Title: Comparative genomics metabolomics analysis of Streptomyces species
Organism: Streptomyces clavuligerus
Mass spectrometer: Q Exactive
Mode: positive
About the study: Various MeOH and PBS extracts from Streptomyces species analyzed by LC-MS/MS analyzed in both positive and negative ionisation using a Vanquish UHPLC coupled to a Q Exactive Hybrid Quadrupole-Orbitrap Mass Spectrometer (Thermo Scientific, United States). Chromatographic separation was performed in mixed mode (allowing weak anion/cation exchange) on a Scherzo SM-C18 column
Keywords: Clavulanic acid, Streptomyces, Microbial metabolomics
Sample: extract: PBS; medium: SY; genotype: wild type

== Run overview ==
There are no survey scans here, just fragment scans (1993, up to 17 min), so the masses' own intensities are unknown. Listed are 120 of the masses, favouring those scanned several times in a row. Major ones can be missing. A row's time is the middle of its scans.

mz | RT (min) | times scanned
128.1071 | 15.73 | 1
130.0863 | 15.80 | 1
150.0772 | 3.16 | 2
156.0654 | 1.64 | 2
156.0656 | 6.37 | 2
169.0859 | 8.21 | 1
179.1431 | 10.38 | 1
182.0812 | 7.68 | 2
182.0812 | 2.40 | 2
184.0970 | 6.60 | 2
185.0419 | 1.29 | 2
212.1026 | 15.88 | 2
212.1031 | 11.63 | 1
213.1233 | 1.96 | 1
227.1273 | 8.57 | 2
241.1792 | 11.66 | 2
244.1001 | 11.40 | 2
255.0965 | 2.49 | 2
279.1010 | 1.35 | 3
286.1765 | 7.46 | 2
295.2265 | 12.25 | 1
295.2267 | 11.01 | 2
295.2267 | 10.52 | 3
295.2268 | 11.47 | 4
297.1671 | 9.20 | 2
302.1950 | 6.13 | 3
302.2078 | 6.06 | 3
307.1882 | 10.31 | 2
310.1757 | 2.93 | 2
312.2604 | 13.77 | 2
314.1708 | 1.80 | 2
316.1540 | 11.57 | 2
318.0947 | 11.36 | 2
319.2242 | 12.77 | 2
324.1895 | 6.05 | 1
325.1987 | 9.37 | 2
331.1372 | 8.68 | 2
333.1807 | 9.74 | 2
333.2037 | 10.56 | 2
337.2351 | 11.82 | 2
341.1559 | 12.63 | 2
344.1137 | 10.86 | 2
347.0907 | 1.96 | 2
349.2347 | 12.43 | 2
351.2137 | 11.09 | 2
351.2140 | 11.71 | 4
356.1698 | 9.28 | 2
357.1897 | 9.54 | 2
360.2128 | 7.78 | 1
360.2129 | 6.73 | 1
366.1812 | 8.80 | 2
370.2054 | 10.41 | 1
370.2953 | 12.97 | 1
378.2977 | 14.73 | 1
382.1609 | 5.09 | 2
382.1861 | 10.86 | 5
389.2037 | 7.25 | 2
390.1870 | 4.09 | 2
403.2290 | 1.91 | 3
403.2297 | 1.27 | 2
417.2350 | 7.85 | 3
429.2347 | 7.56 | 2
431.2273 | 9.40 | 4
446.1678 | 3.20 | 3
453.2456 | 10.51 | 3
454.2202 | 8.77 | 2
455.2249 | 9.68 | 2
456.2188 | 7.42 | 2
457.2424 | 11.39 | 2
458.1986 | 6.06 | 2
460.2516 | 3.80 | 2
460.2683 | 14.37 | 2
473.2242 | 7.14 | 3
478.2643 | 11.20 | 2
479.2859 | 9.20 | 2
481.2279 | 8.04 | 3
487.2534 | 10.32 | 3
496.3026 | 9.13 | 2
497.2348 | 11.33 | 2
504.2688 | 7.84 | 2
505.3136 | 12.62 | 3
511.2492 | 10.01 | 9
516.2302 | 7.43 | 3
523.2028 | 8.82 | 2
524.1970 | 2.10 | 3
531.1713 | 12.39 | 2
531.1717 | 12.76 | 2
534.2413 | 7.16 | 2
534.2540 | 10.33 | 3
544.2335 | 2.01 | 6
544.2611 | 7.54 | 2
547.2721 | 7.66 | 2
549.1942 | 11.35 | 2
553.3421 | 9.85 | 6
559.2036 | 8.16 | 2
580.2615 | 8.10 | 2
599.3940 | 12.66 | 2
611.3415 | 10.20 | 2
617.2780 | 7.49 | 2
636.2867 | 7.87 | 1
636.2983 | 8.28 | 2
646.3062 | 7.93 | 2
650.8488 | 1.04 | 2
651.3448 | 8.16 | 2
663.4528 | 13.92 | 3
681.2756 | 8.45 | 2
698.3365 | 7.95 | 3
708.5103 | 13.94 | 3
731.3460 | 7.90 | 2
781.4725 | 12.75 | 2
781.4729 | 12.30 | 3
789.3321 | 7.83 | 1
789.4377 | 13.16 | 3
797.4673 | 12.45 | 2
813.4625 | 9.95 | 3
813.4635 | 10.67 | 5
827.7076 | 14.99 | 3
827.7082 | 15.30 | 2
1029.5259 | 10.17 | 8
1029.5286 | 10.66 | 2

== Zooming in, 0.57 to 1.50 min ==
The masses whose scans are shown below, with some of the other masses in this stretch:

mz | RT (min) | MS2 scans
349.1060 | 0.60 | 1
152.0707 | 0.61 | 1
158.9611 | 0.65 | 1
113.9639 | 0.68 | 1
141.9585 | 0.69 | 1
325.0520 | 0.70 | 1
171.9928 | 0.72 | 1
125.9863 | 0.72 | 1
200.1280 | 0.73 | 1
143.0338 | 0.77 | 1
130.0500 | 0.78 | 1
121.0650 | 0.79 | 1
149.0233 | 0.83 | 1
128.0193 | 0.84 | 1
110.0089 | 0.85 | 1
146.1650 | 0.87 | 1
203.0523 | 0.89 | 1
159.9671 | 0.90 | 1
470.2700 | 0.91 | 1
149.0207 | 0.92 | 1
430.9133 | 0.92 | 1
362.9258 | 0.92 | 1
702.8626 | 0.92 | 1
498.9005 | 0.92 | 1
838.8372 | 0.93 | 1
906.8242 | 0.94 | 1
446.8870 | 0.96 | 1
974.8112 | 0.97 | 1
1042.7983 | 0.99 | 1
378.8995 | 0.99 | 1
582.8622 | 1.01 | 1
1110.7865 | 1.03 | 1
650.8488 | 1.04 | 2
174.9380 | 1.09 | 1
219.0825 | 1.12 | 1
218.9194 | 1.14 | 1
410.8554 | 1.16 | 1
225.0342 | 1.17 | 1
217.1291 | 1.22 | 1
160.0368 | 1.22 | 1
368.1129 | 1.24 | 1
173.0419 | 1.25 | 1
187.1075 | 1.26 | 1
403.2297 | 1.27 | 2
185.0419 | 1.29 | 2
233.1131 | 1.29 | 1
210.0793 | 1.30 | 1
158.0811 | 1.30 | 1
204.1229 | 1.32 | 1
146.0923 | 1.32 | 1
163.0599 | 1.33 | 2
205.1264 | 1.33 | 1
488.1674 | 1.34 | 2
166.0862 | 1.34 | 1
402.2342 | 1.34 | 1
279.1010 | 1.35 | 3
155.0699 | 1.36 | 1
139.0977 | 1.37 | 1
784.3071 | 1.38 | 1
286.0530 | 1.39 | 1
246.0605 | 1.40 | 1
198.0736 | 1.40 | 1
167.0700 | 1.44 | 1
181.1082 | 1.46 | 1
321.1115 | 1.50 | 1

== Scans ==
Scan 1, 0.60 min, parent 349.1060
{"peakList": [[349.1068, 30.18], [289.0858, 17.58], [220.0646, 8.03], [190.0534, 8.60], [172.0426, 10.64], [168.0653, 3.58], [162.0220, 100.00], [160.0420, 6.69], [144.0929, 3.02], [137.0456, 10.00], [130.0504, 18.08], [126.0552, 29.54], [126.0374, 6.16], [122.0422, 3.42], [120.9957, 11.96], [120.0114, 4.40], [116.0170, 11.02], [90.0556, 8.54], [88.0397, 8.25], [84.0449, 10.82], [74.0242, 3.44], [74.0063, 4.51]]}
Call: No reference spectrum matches. Ranked ion formulas (unconfirmed): C13H21N2O7S+, score 0.18. Mass differences fit C2H4O2 to 289.0858. Low-mass fragments fit 137.0456 C5H5N4O+, 130.0504 C5H8NO3+, 126.0552 C6H8NO2+, 90.0556 C3H8NO2+, 84.0449 C4H6NO+.

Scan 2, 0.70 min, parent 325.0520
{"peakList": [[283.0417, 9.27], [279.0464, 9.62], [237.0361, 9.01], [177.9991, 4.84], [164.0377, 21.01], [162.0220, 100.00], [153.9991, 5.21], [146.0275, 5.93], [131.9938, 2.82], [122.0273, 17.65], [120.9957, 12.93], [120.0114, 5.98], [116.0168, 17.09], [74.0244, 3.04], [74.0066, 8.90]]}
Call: [M+H]+, C10H16N2O6S2, CC(=O)NC(CSSCC(NC(C)=O)C(=O)O)C(=O)O, N,N'-Diacetyl-L-cystine [level 2]

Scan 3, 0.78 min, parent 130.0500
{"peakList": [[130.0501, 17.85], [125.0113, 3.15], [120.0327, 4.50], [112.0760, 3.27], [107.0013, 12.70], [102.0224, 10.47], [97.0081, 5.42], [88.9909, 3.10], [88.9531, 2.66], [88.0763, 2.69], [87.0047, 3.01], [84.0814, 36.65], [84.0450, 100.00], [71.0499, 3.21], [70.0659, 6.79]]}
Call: Ion formula C5H8NO3+; adduct and structure open.
Ranked candidates: Pyroglutamic acid, O=C1CCC(C(=O)O)N1 as [M+H]+: 30% | glutamic acid, NC(CCC(=O)O)C(=O)O as [M+H-H2O]+: 11% | 4-hydroxy-2,3-dihydro-1H-pyrrole-2-carboxylic acid, O=C(O)C1CC(O)=CN1 as [M+H]+: 5% | other: 54%

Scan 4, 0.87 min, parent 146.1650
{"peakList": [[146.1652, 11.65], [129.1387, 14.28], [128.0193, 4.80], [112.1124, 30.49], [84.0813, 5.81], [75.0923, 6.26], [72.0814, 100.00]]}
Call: C7H19N3, seen as [M+H]+. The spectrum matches spermidine, NCCCCNCCCN (MSI level 2).

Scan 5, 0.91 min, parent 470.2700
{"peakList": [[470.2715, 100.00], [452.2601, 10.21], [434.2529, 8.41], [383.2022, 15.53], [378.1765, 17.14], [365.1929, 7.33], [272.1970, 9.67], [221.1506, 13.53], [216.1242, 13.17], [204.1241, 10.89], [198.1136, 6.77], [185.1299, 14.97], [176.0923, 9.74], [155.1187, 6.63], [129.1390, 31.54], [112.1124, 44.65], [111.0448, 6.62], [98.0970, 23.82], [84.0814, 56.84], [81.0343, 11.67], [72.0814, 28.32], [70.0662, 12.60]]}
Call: C19H40N3O10+; most likely C19H39N3O10 as [M+H]+. No structure assigned.
Ranked candidates for C19H39N3O10 [M+H]+: O=C(CNCCCCNCCCNCC(=O)C(O)C(O)C(O)CO)C(O)C(O)C(O)CO: 11% | NCCCNCCCCNCC(=O)C(O)C(OC1OC(CO)C(O)C(O)C1O)C(O)CO (in silico): 3% | other: 86%

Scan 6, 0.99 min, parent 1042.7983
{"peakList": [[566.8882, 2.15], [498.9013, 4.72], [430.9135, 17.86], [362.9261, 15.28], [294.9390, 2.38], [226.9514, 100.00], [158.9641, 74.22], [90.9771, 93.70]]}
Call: Likely salt cluster ion.

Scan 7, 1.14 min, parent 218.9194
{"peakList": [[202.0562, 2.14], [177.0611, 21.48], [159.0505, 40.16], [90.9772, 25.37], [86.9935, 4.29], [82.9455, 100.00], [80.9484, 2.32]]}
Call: Tentative composition C3HCl2F3NaO2+.
Ranked candidates for C3HCl2F3O2 [M+Na]+: dichloromethyl 2,2,2-trifluoroacetate, O=C(OC(Cl)Cl)C(F)(F)F: 36% | other: 64%

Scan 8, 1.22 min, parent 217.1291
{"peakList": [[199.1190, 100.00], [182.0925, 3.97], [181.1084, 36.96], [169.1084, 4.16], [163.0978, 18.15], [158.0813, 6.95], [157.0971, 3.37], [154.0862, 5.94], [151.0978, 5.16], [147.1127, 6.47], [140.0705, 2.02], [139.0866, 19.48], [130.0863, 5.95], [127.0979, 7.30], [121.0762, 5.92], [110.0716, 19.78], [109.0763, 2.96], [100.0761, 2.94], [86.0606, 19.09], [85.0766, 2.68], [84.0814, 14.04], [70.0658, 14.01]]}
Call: Ion formula C8H17N4O3+; adduct and structure open. This ion alone may not settle the call.

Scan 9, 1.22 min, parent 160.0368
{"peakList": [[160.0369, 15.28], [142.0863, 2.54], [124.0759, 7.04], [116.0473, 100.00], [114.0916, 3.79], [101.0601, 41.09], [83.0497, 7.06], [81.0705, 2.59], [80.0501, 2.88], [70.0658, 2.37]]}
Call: C7H7NNaO2+; most likely C7H7NO2 as [M+Na]+. No structure assigned.
Ranked candidates for C7H7NO2 [M+Na]+: 2-Pyridylacetic acid, O=C(O)Cc1ccccn1: 7% | phenylcarbamic acid, O=C(O)Nc1ccccc1: 5% | other: 88%

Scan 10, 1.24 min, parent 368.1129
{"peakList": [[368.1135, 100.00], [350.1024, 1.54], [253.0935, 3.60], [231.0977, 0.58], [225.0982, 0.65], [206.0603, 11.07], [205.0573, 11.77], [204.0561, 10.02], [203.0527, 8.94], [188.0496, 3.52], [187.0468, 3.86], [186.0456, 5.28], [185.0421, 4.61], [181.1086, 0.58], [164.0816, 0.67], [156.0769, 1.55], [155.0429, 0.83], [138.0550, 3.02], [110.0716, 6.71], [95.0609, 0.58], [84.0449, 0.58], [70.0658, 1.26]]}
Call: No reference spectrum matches. No formula scored well. Mass differences fit H2O to 350.1024, C6H10O5 to 206.0603, C6H12O6 to 188.0496. Low-mass fragments fit 156.0769 C6H10N3O2+, 138.0550 C7H8NO2+, 110.0716 C5H8N3+.

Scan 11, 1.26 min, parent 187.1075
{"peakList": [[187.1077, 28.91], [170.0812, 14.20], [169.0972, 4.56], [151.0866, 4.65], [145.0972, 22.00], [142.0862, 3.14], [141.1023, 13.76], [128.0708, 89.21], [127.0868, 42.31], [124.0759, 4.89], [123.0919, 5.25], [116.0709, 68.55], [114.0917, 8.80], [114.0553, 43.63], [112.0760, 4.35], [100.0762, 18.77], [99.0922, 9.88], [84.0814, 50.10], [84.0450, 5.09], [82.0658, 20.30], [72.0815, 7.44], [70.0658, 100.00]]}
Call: Ion formula C8H15N2O3+; adduct and structure open. Likely class: Carboxylic acids and derivatives.

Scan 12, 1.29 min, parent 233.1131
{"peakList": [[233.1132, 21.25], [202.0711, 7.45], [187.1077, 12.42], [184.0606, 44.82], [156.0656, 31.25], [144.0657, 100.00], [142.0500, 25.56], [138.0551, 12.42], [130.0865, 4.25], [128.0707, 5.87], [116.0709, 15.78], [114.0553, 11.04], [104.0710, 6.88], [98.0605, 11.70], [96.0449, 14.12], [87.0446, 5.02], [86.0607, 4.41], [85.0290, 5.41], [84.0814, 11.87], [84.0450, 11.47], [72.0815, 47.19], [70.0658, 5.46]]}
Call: C9H17N2O5+; most likely C9H16N2O5 as [M+H]+. No structure assigned.

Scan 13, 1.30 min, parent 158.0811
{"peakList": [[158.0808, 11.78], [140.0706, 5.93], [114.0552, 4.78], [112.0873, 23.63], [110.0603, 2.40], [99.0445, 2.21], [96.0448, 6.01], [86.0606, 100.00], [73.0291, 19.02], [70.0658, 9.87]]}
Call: Ion formula C7H12NO3+; adduct and structure open.

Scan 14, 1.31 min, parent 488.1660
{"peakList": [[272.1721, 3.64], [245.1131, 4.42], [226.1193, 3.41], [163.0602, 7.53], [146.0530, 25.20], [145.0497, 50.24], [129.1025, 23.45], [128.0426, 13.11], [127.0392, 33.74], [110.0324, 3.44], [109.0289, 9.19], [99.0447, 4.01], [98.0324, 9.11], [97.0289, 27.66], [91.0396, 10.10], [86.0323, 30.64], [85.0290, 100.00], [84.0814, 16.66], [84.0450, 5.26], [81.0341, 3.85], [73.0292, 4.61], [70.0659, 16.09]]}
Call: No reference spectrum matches. No formula scored well. Low-mass fragments fit 145.0497 C6H9O4+, 129.1025 C6H13N2O+, 127.0392 C6H7O3+, 97.0289 C5H5O2+, 85.0290 C4H5O2+.

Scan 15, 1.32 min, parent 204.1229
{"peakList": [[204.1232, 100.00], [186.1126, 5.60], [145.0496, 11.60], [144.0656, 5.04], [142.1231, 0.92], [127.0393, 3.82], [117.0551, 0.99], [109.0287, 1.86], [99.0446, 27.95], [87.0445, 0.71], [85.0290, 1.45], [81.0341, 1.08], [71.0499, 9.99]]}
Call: Ion formula C9H18NO4+; adduct and structure open.

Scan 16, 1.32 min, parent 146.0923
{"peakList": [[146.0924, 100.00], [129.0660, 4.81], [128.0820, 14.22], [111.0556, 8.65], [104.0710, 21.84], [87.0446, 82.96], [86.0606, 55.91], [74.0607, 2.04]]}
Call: [M+H]+ of 4-guanidinobutanoic acid (C5H11N3O2); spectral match. N=C(N)NCCCC(=O)O

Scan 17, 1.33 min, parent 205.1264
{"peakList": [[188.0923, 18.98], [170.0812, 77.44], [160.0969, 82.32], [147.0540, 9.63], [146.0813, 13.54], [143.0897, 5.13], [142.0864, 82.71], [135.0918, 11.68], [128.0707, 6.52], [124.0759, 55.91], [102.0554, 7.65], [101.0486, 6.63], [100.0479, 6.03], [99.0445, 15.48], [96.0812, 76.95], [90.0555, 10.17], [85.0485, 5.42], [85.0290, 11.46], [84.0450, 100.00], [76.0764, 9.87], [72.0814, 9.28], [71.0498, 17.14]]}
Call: Ion formula C9H18NO4+; adduct and structure open. The selected precursor is its M+1 isotope peak.

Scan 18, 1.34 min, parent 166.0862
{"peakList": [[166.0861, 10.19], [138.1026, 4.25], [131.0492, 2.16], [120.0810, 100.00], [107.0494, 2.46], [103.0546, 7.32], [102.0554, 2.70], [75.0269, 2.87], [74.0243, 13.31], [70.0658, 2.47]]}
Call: Ion formula C9H12NO2+; adduct and structure open.

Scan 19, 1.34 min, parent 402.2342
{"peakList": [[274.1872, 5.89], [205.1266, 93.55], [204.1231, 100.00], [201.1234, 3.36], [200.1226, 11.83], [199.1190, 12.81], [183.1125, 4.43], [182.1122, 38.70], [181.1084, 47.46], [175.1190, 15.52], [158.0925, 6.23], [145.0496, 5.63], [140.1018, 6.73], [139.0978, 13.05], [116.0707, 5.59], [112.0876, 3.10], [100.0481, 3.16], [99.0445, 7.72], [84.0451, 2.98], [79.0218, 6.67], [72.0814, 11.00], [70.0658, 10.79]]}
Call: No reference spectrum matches. No formula scored well. Low-mass fragments fit 158.0925 C6H12N3O2+, 145.0496 C6H9O4+, 139.0978 C6H11N4+, 99.0445 C5H7O2+, 72.0814 C4H10N+.

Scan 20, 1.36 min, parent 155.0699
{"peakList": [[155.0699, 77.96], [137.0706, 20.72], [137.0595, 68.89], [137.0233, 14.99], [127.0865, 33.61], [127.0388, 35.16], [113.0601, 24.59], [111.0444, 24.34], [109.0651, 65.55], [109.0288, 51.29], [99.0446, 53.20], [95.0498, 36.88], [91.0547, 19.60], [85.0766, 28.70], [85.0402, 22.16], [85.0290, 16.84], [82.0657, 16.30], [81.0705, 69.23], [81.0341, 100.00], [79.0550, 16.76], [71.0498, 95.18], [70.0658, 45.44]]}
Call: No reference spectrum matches. No formula scored well. Mass differences fit H2O to 137.0595, CH2O2 to 109.0651, C2H6O to 109.0288, C2H2O3 to 81.0705. Low-mass fragments fit 109.0651 C7H9O+, 109.0288 C6H5O2+, 99.0446 C5H7O2+, 81.0705 C6H9+, 81.0341 C5H5O+.

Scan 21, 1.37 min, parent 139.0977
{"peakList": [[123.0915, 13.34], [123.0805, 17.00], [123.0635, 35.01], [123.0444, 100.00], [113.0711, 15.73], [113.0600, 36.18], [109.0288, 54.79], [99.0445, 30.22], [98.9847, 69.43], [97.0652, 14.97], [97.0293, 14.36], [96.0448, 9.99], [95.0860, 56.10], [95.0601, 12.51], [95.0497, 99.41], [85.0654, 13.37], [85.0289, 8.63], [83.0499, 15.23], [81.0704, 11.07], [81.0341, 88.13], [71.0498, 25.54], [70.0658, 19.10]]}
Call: Tentative composition C6H11N4+. Much of the strong signal is not assigned to this ion.

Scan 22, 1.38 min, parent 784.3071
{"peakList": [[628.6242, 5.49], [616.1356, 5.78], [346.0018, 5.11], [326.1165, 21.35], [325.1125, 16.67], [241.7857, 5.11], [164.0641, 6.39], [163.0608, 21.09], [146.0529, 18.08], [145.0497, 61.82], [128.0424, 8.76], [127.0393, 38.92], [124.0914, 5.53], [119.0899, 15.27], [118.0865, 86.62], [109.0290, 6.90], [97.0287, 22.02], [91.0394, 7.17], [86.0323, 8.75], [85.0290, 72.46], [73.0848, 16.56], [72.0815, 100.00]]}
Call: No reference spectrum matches. No formula scored well. Low-mass fragments fit 145.0497 C6H9O4+, 127.0393 C6H7O3+, 118.0865 C5H12NO2+, 97.0287 C5H5O2+, 85.0290 C4H5O2+.

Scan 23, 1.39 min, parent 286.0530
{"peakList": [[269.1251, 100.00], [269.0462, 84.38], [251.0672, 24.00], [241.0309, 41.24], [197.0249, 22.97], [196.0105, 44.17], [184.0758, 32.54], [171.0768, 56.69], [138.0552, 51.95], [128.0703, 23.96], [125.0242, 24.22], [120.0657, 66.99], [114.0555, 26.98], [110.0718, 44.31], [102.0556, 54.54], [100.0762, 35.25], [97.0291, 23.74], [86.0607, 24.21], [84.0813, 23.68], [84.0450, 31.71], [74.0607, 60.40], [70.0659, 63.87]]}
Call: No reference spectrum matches. No formula scored well. Low-mass fragments fit 120.0657 C4H10NO3+, 114.0555 C5H8NO2+, 102.0556 C4H8NO2+, 100.0762 C5H10NO+, 84.0450 C4H6NO+.

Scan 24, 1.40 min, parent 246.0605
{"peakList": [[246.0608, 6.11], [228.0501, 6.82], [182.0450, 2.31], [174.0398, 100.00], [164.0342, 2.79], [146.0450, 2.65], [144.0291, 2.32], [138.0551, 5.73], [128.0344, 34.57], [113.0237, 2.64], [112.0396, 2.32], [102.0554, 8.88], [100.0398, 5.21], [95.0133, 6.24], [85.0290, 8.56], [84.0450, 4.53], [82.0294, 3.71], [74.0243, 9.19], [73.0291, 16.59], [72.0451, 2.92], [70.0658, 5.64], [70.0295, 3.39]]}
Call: Ion formula C9H12NO7+; adduct and structure open.

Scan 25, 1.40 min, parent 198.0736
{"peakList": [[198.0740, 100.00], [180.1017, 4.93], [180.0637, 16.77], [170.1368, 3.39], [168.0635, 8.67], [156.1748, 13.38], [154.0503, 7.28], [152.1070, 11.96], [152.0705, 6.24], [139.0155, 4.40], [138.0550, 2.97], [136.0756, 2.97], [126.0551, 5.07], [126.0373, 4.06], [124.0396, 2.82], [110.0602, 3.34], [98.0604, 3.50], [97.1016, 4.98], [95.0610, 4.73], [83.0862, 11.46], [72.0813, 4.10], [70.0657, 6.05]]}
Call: Tentative composition C7H13NNaO4+.
Ranked candidates for C7H13NO4 [M+Na]+: 2-aminoheptanedioic acid, NC(CCCCC(=O)O)C(=O)O: 10% | other: 90%

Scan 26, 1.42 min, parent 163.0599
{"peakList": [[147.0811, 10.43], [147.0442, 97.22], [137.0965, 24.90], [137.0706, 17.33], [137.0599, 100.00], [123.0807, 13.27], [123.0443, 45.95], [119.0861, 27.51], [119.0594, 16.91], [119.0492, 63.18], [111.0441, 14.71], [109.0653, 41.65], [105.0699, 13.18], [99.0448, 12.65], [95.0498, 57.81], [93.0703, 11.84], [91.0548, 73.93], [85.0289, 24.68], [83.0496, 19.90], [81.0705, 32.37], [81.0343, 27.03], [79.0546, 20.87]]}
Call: Ion formula C6H11O5+; adduct and structure open. A better scan would help confirm this. Much of the strong signal is not assigned to this ion.

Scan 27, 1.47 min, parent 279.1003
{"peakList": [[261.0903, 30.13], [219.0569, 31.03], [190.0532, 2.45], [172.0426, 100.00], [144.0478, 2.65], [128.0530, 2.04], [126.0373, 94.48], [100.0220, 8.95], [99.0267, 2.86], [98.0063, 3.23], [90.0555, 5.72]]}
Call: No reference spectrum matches. Ranked ion formulas (unconfirmed): C10H19N2O5S+, score 0.72. If right, neutral C10H18N2O5S, [M+H]+. Mass differences fit H2O to 261.0903. Low-mass fragments fit 90.0555 C3H8NO2+.

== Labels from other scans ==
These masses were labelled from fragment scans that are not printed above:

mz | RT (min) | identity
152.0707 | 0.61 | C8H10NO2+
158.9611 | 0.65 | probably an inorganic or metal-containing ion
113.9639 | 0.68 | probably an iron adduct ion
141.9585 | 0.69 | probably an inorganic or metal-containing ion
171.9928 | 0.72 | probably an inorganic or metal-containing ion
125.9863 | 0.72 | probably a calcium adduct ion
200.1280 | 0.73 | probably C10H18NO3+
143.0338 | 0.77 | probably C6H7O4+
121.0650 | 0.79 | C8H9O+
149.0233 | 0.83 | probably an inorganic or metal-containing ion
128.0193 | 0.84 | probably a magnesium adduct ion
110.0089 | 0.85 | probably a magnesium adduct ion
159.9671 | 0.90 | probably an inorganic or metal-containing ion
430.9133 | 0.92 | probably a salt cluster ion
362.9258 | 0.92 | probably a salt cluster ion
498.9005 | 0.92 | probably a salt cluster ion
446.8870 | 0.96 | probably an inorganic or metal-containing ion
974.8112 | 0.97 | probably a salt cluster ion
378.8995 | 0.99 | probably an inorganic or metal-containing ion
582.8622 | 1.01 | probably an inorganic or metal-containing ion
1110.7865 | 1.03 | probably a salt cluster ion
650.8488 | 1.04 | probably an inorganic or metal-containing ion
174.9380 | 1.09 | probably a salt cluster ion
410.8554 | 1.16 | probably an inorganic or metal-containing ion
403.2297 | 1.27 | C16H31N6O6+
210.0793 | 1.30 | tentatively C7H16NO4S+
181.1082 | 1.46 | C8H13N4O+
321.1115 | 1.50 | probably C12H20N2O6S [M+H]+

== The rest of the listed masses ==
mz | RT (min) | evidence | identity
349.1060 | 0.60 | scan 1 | unknown
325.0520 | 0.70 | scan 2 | putatively N,N'-Diacetyl-L-cystine, C10H16N2O6S2 [M+H]+
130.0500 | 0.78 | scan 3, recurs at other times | C5H8NO3+ (perhaps background, or a peak's tail)
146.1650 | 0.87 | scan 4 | putatively spermidine, C7H19N3 [M+H]+
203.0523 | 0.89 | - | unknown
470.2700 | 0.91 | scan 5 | probably C19H39N3O10 [M+H]+
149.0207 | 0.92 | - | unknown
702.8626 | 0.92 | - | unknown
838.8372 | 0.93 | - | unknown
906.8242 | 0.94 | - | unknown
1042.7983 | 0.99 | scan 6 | probably a salt cluster ion
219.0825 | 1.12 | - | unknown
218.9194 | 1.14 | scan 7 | tentatively C3HCl2F3NaO2+
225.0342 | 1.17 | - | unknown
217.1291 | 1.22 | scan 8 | probably C8H17N4O3+
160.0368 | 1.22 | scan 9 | probably C7H7NO2 [M+Na]+
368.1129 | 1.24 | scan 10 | unknown
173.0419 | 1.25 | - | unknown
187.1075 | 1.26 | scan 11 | C8H15N2O3+
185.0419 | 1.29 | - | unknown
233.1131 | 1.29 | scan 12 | probably C9H16N2O5 [M+H]+
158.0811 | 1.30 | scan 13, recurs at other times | C7H12NO3+ (perhaps background, or a peak's tail)
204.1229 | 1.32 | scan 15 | C9H18NO4+
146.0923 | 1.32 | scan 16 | putatively 4-guanidinobutanoic acid, C5H11N3O2 [M+H]+
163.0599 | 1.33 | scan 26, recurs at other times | probably C6H11O5+ (the spectrum may be mixed) (perhaps background, or a peak's tail)
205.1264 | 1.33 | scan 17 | perhaps an isotope peak of C9H18NO4+
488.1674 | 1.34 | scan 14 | unknown
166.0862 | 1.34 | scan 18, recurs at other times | C9H12NO2+ (perhaps background, or a peak's tail)
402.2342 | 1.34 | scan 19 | unknown
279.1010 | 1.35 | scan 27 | unknown
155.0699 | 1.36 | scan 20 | unknown
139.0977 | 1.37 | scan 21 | tentatively C6H11N4+ (the spectrum may be mixed)
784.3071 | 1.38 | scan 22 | unknown
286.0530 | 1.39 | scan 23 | unknown
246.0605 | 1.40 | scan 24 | C9H12NO7+
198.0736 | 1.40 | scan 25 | tentatively C7H13NNaO4+
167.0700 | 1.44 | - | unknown